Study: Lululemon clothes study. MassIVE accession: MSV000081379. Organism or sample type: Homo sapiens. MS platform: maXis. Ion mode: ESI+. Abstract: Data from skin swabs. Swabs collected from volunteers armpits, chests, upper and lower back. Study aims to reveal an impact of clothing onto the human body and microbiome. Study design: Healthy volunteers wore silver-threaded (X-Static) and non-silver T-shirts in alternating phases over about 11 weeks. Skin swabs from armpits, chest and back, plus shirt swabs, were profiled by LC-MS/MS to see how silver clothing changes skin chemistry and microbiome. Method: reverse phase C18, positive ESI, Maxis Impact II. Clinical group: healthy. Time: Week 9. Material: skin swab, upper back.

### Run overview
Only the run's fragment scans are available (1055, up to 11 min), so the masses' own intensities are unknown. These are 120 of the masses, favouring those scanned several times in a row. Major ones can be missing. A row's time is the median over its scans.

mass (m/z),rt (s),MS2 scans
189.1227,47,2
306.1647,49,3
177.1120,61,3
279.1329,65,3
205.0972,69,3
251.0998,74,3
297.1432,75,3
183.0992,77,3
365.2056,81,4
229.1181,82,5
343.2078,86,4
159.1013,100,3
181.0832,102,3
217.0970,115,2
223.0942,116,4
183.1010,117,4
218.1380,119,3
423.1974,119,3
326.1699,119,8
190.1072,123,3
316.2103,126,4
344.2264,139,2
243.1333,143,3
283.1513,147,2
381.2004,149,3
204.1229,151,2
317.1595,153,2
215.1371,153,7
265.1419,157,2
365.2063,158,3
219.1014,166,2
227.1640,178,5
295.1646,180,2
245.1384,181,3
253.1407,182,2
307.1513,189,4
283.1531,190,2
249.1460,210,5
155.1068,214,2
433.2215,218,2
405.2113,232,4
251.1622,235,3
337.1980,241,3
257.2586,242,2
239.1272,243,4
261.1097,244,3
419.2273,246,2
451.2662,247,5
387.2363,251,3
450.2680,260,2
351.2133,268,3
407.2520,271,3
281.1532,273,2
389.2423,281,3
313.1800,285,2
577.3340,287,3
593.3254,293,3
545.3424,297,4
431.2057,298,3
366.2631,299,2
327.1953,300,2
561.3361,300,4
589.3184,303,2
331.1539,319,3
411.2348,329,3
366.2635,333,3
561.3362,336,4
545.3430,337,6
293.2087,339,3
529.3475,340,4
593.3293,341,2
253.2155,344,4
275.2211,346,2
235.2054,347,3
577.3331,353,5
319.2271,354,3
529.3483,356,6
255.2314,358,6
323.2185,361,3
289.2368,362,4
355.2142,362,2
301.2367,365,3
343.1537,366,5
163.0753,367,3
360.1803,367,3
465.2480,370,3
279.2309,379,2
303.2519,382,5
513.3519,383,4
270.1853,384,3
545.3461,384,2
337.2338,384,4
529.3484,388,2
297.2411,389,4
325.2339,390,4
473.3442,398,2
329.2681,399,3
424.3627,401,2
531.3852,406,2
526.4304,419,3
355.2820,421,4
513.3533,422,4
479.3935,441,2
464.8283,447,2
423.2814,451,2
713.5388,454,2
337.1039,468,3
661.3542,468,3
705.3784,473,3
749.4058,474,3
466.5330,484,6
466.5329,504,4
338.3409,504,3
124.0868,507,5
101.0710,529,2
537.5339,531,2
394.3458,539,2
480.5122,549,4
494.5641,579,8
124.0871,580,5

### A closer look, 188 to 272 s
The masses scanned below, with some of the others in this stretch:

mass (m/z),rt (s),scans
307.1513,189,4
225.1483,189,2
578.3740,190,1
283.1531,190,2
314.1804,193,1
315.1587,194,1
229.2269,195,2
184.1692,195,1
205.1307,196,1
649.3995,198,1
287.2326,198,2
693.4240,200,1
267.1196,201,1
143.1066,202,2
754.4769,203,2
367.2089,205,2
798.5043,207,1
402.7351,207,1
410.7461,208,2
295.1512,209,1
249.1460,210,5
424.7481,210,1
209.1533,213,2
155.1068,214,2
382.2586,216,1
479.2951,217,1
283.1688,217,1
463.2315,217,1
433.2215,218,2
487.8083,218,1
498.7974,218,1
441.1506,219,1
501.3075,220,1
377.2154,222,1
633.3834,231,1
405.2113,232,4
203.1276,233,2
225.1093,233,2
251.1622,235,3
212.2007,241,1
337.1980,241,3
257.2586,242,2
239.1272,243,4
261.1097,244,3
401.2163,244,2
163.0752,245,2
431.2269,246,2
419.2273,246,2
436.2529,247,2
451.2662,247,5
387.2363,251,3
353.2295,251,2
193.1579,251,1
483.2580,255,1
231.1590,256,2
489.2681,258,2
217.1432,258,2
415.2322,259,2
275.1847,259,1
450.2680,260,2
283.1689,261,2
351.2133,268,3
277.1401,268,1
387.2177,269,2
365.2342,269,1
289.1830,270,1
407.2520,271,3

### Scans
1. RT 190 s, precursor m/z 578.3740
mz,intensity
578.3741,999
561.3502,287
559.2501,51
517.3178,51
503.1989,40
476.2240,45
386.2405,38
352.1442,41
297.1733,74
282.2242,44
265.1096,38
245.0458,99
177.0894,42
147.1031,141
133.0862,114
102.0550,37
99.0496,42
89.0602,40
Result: Best ion formula, uncertain: C25H56NO13+. This ion alone may not settle the call. (p = 0.74).
Peak formulas, by exact mass:
- 89.0602 C4H9O2+
- 133.0862 C6H13O3+
- 147.1031 C7H15O3+
- 177.0894 C11H13O2+
- 282.2242 C20H28N+
- 386.2405 C16H36NO9+ loss of C9H20O4
- 517.3178 C23H49O12+ loss of C2H7NO
- 561.3502 C25H53O13+ loss of NH3
- 578.3741 C25H56NO13+ (precursor)

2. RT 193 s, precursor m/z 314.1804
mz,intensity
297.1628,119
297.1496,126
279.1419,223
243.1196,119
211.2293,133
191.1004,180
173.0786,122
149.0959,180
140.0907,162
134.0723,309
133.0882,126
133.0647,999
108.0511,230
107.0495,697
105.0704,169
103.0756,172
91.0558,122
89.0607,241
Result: Formula candidates: C12H28NO8+, score 0.25. Mass differences fit H2O + NH3 to 279.1419. Fragments with one fitting formula: 89.0607 C4H9O2+.

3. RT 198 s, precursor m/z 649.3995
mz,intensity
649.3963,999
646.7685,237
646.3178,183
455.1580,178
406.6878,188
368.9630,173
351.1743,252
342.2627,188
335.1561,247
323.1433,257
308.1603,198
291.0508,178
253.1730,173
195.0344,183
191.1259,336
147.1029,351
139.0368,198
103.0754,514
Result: Best ion formula, uncertain: C29H61O15+. Some main peaks are unassigned, so the spectrum may be mixed.

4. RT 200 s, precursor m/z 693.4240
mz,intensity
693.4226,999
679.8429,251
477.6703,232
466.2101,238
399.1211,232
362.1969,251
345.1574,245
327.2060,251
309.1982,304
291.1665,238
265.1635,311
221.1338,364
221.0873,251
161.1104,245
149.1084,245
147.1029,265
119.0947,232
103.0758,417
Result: Best ion formula, uncertain: C31H65O16+. A better scan would help confirm this.

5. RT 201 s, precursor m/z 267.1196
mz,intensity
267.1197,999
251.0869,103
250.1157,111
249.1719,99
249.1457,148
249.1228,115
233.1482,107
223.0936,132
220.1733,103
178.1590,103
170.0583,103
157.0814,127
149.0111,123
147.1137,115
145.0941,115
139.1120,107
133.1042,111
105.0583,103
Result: The ion is C12H20NaO5+. This ion alone may not settle the call.

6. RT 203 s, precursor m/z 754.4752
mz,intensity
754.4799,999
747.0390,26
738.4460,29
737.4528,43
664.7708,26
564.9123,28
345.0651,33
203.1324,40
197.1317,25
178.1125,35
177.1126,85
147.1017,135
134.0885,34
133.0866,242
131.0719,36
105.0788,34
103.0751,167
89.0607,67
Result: Likely formula C33H68O17 ([M+NH4]+, ion C33H72NO17+). (p = 0.74).
Chance of each structure for C33H68O17 [M+NH4]+:
- COCCOCCOCCOCCOCCOCCOCCOCCOCCOCCOCCOCCOCCOCCOCCOCCO (0.38)
- OCCCOCCOCCOCCOCCOCCOCCOCCOCCOCCOCCOCCOCCOCCOCCOCCO (0.20)
- other (0.42)
Peak formulas, by exact mass:
- 89.0607 C4H9O2+
- 103.0751 C5H11O2+
- 131.0719 C6H11O3+
- 133.0866 C6H13O3+
- 147.1017 C7H15O3+
- 177.1126 C8H17O4+
- 197.1317 C15H17+
- 345.0651 C10H17O13+
- 737.4528 C33H69O17+ loss of NH3
- 738.4460 C32H68NO17+ loss of CH4
- 754.4799 C33H72NO17+ (precursor)

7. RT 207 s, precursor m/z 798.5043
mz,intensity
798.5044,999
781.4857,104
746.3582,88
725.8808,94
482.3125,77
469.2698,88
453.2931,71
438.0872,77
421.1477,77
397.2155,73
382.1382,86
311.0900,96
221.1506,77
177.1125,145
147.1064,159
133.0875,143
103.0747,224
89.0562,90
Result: Best ion formula, uncertain: C35H76NO18+. A better scan would help confirm this. (p = 0.74).
Peak formulas, by exact mass:
- 103.0747 C5H11O2+
- 133.0875 C6H13O3+
- 177.1125 C8H17O4+
- 311.0900 C18H15O5+
- 382.1382 C14H24NO11+
- 397.2155 C28H29O2+
- 781.4857 C35H73O18+ loss of NH3
- 798.5044 C35H76NO18+ (precursor)

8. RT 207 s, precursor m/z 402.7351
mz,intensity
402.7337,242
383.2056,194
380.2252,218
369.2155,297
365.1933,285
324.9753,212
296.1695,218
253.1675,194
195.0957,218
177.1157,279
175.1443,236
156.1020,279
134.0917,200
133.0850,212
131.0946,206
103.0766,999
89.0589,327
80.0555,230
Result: Fragments with one fitting formula: 89.0589 C4H9O2+.

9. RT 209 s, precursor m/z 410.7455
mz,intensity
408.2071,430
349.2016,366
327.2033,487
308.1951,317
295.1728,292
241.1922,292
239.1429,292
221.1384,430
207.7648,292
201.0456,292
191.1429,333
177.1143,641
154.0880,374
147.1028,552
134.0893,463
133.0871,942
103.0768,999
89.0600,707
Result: Fragments with one fitting formula: 154.0880 C8H12NO2+, 89.0600 C4H9O2+.

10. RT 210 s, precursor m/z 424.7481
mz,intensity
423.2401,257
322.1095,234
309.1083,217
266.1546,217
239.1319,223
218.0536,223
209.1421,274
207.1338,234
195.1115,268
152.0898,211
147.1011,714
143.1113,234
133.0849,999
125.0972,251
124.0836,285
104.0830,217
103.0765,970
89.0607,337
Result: Fragments with one fitting formula: 104.0830 C3H10N3O+, 89.0607 C4H9O2+.

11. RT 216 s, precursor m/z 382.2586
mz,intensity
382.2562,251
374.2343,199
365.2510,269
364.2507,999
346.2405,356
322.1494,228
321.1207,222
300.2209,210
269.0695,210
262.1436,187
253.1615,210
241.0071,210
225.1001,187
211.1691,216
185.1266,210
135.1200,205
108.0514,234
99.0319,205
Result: Best ion formula, uncertain: C21H36NO5+. Some main peaks are unassigned, so the spectrum may be mixed.

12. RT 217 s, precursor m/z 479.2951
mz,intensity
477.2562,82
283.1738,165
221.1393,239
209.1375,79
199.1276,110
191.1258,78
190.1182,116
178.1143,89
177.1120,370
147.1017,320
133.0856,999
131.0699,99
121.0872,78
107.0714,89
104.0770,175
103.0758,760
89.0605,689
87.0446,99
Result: Fragments with one fitting formula: 89.0605 C4H9O2+, 87.0446 C4H7O2+.

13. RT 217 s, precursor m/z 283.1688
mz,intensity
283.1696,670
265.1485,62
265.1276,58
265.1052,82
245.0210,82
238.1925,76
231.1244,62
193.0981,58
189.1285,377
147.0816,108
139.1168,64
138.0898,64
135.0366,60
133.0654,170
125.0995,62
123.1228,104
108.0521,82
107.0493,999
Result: The ion is C19H23O2+. (p = 0.96).
Peak formulas, by exact mass:
- 107.0493 C7H7O+ loss of C12H16O
- 133.0654 C9H9O+ loss of C10H14O
- 147.0816 C10H11O+ loss of C9H12O
- 189.1285 C13H17O+ loss of C6H6O
- 283.1696 C19H23O2+ (precursor)

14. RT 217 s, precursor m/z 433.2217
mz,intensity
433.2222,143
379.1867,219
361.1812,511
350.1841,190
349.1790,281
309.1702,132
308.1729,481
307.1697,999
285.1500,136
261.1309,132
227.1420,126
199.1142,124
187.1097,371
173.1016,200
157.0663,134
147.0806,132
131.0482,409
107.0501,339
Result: Likely formula C24H32O7 ([M+H]+, ion C24H33O7+). (p = 0.94).
Peak formulas, by exact mass:
- 107.0501 C7H7O+
- 131.0482 C9H7O+
- 147.0806 C10H11O+
- 157.0663 C11H9O+
- 187.1097 C13H15O+
- 199.1142 C14H15O+
- 227.1420 C16H19O+
- 261.1309 C12H21O6+ loss of C12H12O
- 285.1500 C18H21O3+ loss of C6H12O4
- 307.1697 C21H23O2+
- 309.1702 C17H25O5+ loss of C7H8O2
- 349.1790 C23H25O3+
- 361.1812 C24H25O3+
- 379.1867 C24H27O4+ loss of 3 H2O

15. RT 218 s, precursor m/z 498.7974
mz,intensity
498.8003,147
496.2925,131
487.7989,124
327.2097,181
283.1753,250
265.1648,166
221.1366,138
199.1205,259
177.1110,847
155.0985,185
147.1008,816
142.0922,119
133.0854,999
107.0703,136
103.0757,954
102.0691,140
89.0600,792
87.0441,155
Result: Fragments with one fitting formula: 89.0600 C4H9O2+, 87.0441 C4H7O2+.

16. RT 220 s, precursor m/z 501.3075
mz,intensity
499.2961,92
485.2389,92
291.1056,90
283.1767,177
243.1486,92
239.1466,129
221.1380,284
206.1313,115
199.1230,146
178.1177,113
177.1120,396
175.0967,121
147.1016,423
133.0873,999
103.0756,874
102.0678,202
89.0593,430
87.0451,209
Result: Fragments with one fitting formula: 89.0593 C4H9O2+, 87.0451 C4H7O2+.

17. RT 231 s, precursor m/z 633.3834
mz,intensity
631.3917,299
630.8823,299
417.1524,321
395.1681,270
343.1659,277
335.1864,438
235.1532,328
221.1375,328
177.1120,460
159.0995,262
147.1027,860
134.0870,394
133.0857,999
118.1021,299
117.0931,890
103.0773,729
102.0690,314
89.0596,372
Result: Fragments with one fitting formula: 89.0596 C4H9O2+.

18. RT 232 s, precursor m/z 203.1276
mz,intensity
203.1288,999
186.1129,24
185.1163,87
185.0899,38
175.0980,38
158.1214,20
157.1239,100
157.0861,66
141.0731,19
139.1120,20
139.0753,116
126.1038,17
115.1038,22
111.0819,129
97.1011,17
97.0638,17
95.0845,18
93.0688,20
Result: The ion is C10H19O4+. (p = 0.99).
Peak formulas, by exact mass:
- 93.0688 C7H9+
- 95.0845 C7H11+ loss of C3H8O4
- 97.0638 C6H9O+ loss of C4H10O3
- 97.1011 C7H13+ loss of C3H6O4
- 111.0819 C7H11O+ loss of C3H8O3
- 139.0753 C8H11O2+
- 139.1120 C9H15O+ loss of CH2O2 + H2O
- 157.0861 C8H13O3+ loss of C2H6O
- 157.1239 C9H17O2+ loss of CH2O2
- 175.0980 C8H15O4+ loss of C2H4
- 185.1163 C10H17O3+ loss of H2O
- 203.1288 C10H19O4+ (precursor)

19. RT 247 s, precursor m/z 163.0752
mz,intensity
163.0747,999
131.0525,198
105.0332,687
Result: The ion is C10H11O2+. Possibly formed in the source. (p = 0.99).
Peak formulas, by exact mass:
- 105.0332 C7H5O+ loss of C3H6O
- 163.0747 C10H11O2+ (precursor)

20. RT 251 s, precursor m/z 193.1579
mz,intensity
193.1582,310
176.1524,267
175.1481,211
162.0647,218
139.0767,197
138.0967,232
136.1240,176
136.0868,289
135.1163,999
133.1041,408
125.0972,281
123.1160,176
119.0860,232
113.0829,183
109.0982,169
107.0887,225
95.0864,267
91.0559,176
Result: The ion is C13H21O+. (p = 0.98).
Chance of each structure for C13H20O [M+H]+:
- beta-ionone, CC(=O)C=CC1=C(C)CCCC1(C)C (0.23)
- Ionone, CC(=O)C=CC1C(C)=CCCC1(C)C (0.11)
- pseudoionone, CC(=O)C=CC=C(C)CCC=C(C)C (0.10)
- CC(=O)CCC1=C(C)C=CCC1(C)C (0.04)
- 4-(2,3,3-trimethylcyclohexen-1-yl)but-3-en-2-one, CC(=O)C=CC1=C(C)C(C)(C)CCC1 (0.03)
- other (0.49)
Peak formulas, by exact mass:
- 91.0559 C7H7+ loss of C6H14O
- 95.0864 C7H11+ loss of C6H10O
- 119.0860 C9H11+ loss of C4H10O
- 123.1160 C9H15+ loss of C4H6O
- 125.0972 C8H13O+ loss of C5H8
- 135.1163 C10H15+ loss of C3H6O
- 175.1481 C13H19+ loss of H2O
- 193.1582 C13H21O+ (precursor)

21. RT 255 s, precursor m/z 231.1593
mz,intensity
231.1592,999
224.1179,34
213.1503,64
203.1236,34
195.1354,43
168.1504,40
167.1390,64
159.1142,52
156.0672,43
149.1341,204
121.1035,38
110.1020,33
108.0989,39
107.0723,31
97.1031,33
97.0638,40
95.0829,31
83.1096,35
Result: The ion is C12H23O4+.

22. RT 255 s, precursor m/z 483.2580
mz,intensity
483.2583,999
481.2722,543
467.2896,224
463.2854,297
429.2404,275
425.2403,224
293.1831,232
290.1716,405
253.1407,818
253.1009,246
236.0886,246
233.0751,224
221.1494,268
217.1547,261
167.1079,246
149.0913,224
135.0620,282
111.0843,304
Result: Unassigned.

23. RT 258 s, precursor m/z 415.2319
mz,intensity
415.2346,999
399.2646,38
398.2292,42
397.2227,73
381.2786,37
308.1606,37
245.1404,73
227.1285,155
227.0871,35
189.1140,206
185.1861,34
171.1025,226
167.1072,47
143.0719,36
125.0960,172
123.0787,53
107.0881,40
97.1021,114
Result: The ion is C21H35O8+. Possibly formed in the source. (p = 0.95).
Peak formulas, by exact mass:
- 97.1021 C7H13+
- 123.0787 C8H11O+
- 125.0960 C8H13O+
- 143.0719 C7H11O3+
- 167.1072 C10H15O2+
- 171.1025 C9H15O3+
- 189.1140 C9H17O4+
- 227.0871 C18H11+
- 227.1285 C12H19O4+ loss of C9H16O4
- 245.1404 C12H21O5+ loss of C9H14O3
- 397.2227 C21H33O7+ loss of H2O
- 415.2346 C21H35O8+ (precursor)

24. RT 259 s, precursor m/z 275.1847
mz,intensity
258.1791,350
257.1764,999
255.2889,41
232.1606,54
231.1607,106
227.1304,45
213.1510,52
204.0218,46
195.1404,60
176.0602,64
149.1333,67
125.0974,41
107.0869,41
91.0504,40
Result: Mass differences fit H2O to 257.1764. Fragments with one fitting formula: 149.1333 C11H17+.

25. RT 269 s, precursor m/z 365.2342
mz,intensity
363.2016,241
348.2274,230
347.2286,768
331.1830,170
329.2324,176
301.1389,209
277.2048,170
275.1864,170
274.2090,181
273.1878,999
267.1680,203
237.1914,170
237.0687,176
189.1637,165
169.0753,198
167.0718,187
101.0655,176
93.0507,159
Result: Best ion formula, uncertain: C21H33O5+. A better scan would help confirm this.

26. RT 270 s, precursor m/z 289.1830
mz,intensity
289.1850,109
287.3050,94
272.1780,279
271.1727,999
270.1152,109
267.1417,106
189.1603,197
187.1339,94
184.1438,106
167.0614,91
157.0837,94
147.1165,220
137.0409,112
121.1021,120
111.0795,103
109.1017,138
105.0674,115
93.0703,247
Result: Best ion formula, uncertain: C18H25O3+. A better scan would help confirm this.

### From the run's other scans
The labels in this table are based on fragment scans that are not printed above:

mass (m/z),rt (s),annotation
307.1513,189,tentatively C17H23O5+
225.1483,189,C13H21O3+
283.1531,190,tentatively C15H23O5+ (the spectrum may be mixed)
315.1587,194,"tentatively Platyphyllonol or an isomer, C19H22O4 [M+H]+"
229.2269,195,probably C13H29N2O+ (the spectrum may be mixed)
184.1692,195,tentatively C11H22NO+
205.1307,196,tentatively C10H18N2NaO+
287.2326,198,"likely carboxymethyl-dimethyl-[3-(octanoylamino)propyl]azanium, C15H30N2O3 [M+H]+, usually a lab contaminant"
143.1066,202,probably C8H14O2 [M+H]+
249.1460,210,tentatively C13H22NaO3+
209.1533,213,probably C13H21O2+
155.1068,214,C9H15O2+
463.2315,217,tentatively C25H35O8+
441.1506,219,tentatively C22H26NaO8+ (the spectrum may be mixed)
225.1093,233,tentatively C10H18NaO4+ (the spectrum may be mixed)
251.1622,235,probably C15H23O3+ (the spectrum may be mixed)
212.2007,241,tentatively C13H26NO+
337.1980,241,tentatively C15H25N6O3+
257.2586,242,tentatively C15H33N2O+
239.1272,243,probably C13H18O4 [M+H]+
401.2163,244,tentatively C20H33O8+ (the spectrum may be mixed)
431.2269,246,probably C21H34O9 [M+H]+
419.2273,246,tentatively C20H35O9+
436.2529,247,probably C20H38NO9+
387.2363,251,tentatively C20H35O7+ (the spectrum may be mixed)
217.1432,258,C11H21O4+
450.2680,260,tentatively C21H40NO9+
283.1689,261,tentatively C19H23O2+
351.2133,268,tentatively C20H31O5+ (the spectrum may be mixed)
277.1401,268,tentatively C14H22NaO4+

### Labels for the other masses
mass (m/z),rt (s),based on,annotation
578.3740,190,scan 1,tentatively C25H56NO13+
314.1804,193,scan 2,unknown
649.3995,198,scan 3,tentatively C29H61O15+ (the spectrum may be mixed)
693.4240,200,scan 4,tentatively C31H65O16+
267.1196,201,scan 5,probably C12H20NaO5+
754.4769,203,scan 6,probably C33H68O17 [M+NH4]+
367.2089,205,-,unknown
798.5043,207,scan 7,tentatively C35H76NO18+
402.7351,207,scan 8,unknown
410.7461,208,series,"probably an ethoxylated polymer, in a series 44.026 Da apart in neutral mass"
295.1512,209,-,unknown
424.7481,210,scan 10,unknown
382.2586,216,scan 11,tentatively C21H36NO5+ (the spectrum may be mixed)
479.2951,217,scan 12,unknown
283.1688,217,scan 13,C19H23O2+
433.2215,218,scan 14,probably C24H32O7 [M+H]+
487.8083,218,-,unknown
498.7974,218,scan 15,unknown
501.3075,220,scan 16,unknown
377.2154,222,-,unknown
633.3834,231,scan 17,unknown
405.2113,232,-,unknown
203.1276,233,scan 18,C10H19O4+
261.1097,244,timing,probably [M+Na]+ of the molecule that gives 239.1272 (C13H18O4)
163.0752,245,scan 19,C10H11O2+
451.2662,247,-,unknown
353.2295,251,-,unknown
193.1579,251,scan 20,C13H21O+
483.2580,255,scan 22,unknown
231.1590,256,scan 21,probably C12H23O4+
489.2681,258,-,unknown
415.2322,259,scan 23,probably C21H35O8+
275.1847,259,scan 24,unknown
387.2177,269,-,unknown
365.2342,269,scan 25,tentatively C21H33O5+
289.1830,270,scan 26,tentatively C18H25O3+
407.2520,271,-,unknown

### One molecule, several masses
- At 243 s, 2 masses probably come from one molecule, C13H18O4: 239.1272 [M+H]+ and 261.1097 [M+Na]+.